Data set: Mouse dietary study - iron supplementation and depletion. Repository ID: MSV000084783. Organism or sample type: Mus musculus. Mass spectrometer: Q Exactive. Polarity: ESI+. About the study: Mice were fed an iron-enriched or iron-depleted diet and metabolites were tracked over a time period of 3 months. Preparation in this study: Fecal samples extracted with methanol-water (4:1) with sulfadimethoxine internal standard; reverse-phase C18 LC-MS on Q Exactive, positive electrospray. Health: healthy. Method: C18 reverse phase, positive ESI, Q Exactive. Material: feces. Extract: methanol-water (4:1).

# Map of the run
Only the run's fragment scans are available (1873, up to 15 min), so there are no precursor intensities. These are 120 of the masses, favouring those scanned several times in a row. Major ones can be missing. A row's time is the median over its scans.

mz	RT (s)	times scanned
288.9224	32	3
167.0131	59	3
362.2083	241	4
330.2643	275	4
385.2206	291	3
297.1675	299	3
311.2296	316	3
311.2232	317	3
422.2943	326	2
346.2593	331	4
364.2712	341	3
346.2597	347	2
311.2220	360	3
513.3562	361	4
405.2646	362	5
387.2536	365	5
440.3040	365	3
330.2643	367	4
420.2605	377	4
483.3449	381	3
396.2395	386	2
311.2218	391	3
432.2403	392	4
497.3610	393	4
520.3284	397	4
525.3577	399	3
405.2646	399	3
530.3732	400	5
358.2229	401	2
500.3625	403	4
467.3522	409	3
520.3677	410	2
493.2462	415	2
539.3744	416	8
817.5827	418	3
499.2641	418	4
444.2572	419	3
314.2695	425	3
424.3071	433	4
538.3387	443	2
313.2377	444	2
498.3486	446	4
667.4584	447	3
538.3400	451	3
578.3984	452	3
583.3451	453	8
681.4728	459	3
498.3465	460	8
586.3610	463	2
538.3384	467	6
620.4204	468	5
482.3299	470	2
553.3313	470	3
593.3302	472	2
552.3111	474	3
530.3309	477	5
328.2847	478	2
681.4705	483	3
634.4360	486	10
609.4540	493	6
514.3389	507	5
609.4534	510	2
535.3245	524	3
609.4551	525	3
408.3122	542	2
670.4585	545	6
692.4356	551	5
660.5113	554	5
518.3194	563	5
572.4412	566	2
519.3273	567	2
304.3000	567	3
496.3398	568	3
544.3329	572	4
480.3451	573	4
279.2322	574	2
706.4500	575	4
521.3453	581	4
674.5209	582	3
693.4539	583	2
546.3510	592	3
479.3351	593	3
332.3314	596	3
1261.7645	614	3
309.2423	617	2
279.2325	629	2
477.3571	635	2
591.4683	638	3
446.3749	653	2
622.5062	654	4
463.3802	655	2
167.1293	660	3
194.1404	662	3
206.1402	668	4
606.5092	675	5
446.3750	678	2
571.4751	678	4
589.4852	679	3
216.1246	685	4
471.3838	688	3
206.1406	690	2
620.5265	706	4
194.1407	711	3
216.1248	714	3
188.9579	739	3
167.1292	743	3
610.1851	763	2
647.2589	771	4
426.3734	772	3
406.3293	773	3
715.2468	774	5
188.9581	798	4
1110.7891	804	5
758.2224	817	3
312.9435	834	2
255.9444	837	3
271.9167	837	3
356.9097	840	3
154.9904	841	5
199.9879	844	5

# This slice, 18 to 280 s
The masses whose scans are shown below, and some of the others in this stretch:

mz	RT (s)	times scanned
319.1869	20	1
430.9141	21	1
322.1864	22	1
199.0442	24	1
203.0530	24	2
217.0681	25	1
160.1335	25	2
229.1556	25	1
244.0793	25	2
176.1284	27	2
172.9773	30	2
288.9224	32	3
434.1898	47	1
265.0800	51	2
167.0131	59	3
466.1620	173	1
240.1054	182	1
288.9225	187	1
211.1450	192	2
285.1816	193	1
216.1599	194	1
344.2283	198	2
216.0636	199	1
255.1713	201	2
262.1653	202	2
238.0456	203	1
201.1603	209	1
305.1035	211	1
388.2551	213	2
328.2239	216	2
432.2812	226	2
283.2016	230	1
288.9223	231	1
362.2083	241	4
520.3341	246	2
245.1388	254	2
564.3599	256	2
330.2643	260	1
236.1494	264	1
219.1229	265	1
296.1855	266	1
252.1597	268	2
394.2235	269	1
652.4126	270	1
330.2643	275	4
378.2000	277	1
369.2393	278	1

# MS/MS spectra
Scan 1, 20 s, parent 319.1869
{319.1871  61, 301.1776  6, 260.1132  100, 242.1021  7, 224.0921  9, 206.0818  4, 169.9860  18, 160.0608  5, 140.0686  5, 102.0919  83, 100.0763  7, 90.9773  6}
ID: Fragment formulas: 301.1776 C14H25N2O5+, 260.1132 C11H18NO6+, 242.1021 C11H16NO5+, 224.0921 C11H14NO4+, 102.0919 C5H12NO+, 100.0763 C5H10NO+. Ion formula probably C14H27N2O6+.

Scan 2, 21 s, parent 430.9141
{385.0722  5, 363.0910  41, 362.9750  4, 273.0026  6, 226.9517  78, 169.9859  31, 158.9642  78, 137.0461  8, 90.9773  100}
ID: Likely salt cluster ion.

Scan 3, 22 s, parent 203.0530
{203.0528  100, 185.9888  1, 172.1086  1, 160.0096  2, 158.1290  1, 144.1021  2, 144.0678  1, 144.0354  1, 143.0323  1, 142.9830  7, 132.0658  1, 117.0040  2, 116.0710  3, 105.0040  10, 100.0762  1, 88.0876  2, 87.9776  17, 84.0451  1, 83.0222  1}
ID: Ion formula probably C6H12NaO6+. This scan alone may not settle the call.

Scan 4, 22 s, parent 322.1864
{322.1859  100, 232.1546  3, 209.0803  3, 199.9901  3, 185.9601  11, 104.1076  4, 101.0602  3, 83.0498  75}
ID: Ranked ion formulas (unconfirmed): C14H28NO7+, score 0.45. By mass alone: 83.0498 C5H7O+.

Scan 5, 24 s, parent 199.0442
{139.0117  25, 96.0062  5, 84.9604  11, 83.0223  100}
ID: Fragment formulas: 139.0117 C3H4N2NaO3+, 96.0062 C2H3NNaO2+. Allantoic acid, NC(=O)NC(NC(N)=O)C(=O)O or a close isomer (C4H8N4O4, [M+Na]+).
Structure candidates for C4H8N4O4 [M+Na]+, most likely first: Allantoic acid, NC(=O)NC(NC(N)=O)C(=O)O (11%) | not listed (89%)

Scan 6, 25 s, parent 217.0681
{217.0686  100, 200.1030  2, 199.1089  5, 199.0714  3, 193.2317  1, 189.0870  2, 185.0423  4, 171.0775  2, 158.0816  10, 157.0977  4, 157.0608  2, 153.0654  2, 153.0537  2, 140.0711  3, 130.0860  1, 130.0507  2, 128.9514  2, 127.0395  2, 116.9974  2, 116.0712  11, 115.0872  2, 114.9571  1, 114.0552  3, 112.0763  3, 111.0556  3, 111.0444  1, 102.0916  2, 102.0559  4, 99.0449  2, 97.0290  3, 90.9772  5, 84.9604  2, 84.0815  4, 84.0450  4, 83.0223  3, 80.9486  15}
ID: Precursor loses CH4O to 185.0423. By mass alone: 157.0608 C6H9N2O3+, 140.0711 C7H10NO2+, 114.0552 C5H8NO2+, 111.0556 C5H7N2O+.

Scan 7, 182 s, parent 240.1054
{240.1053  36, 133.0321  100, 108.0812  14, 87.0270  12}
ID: Peaks explained: 133.0321 C5H9O2S+, 108.0812 C7H10N+, 87.0270 C4H7S+. C12H18NO2S+; most likely C12H17NO2S as [M+H]+. No structure assigned. Likely class: Carboxylic acids and derivatives.

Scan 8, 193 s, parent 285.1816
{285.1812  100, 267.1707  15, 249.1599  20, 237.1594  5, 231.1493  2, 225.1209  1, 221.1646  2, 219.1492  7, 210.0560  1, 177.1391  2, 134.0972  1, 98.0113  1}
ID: Peaks explained: 267.1707 C14H23N2O3+, 249.1599 C14H21N2O2+, 237.1594 C13H21N2O2+, 219.1492 C13H19N2O+. C14H25N2O4+; most likely C14H24N2O4 as [M+H]+. No structure assigned.
Structure candidates for C14H24N2O4 [M+H]+, most likely first: CC(C)(C)CCc1cn2c(n1)C(O)C(O)C(O)C2CO (16%) | CCCCCCc1cnc(C(O)C(O)C(O)CO)cn1 (in silico) (3%) | not listed (81%)

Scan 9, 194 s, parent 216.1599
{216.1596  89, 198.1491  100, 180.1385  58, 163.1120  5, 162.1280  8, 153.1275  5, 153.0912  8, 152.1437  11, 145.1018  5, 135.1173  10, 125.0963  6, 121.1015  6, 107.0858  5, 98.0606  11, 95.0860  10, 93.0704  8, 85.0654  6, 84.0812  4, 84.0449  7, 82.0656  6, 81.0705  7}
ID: Fragment formulas: 198.1491 C11H20NO2+, 180.1385 C11H18NO+, 152.1437 C10H18N+, 135.1173 C10H15+, 98.0606 C5H8NO+, 95.0860 C7H11+. C11H22NO3+; most likely C11H21NO3 as [M+H]+. No structure assigned.

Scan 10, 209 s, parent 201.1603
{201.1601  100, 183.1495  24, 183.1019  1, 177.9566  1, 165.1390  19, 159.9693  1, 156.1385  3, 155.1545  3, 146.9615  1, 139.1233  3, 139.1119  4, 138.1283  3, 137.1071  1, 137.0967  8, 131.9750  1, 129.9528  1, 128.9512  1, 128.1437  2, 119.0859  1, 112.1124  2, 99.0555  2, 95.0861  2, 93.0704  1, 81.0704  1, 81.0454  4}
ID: Fragments: 183.1495 C10H19N2O+, 165.1390 C10H17N2+, 137.0967 C9H13O+. The ion is C10H21N2O2+.

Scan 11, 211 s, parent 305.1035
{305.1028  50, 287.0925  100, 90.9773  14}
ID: C11H22NaO6S+; most likely C11H22O6S as [M+Na]+. No structure assigned.

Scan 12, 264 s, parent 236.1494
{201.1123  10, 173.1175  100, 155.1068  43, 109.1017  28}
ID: Fragment formulas: 201.1123 C10H17O4+, 173.1175 C9H17O3+, 155.1068 C9H15O2+, 109.1017 C8H13+. The ion is C10H22NO5+.

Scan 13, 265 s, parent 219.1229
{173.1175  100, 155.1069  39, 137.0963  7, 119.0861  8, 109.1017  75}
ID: Fragment formulas: 173.1175 C9H17O3+, 155.1069 C9H15O2+, 137.0963 C9H13O+, 119.0861 C9H11+, 109.1017 C8H13+. C10H19O5+; most likely C10H18O5 as [M+H]+. No structure assigned.
Structure candidates for C10H18O5 [M+H]+, most likely first: 2-Hydroxydecanedioic acid, O=C(O)CCCCCCCC(O)C(=O)O (44%) | not listed (56%)

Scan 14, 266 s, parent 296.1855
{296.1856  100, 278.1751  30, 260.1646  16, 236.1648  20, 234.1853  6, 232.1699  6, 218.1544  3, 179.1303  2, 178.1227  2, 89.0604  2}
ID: Assigned product ions: 278.1751 C16H24NO3+, 260.1646 C16H22NO2+, 236.1648 C14H22NO2+, 232.1699 C15H22NO+. C16H26NO4+; most likely C16H25NO4 as [M+H]+. No structure assigned.

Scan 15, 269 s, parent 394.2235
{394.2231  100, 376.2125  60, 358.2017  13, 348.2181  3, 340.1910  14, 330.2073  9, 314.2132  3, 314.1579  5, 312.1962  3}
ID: Fragments: 376.2125 C21H30NO5+, 358.2017 C21H28NO4+, 340.1910 C21H26NO3+. Ion formula probably C21H32NO6+.

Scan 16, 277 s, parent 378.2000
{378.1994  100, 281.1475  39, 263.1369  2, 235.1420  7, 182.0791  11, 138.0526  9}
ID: Fragments: 281.1475 C12H22N2NaO4+, 182.0791 C7H13NNaO3+, 138.0526 C5H9NNaO2+. C17H29N3NaO5+; most likely C17H29N3O5 as [M+Na]+. No structure assigned. Likely class: Carboxylic acids and derivatives.

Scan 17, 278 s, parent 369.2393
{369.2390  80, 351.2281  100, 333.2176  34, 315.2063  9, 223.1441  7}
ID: Fragment formulas: 351.2281 C19H31N2O4+, 333.2176 C19H29N2O3+. C19H33N2O5+; most likely C19H32N2O5 as [M+H]+. No structure assigned.
Structure candidates for C19H32N2O5 [M+H]+, most likely first: O=C(O)CCCCCCC1C(=O)NC(=O)N1CCC(O)C1CCCCC1 (38%) | not listed (62%)

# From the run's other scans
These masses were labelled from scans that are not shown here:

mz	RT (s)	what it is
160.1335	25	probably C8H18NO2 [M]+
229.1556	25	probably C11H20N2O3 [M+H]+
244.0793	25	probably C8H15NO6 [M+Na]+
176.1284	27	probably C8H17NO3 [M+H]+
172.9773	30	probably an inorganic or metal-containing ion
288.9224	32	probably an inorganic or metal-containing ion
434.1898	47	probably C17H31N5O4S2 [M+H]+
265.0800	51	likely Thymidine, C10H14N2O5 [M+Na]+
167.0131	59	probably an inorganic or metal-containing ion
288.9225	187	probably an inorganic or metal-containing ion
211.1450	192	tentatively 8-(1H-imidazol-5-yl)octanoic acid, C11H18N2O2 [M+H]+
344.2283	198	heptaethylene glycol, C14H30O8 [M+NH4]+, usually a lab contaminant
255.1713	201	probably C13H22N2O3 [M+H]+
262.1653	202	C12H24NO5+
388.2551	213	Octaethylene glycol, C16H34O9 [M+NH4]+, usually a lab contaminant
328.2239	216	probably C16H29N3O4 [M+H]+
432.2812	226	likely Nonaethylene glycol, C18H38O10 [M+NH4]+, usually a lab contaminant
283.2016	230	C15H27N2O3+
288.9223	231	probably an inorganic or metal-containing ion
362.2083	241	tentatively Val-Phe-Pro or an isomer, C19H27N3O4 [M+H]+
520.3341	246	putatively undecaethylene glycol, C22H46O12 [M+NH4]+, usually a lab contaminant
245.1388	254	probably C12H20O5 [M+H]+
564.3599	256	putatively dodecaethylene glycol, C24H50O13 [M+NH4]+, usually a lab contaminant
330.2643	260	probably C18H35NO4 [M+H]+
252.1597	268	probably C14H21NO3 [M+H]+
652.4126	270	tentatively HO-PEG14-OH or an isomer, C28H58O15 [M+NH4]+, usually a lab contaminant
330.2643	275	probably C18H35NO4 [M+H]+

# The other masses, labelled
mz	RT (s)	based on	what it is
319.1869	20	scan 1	tentatively C14H27N2O6+
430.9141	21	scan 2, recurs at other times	probably a salt cluster ion (perhaps background, or a peak's tail)
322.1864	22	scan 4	unknown
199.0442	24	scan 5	Allantoic acid or an isomer, C4H8N4O4 [M+Na]+
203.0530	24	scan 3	tentatively C6H12NaO6+
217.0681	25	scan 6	unknown
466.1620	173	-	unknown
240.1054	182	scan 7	probably C12H17NO2S [M+H]+
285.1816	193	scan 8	probably C14H24N2O4 [M+H]+
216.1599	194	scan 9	probably C11H21NO3 [M+H]+
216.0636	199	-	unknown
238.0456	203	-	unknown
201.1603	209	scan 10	C10H21N2O2+
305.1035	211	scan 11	probably C11H22O6S [M+Na]+
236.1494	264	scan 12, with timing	probably [M+NH4]+ of the molecule that gives 219.1229 (C10H18O5)
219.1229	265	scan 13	probably C10H18O5 [M+H]+
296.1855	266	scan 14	probably C16H25NO4 [M+H]+
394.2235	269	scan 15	tentatively C21H32NO6+
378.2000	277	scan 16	probably C17H29N3O5 [M+Na]+
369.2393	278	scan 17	probably C19H32N2O5 [M+H]+

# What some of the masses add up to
- At 265 s, 2 masses probably come from one molecule, C10H18O5: 219.1229 [M+H]+ and 236.1494 [M+NH4]+.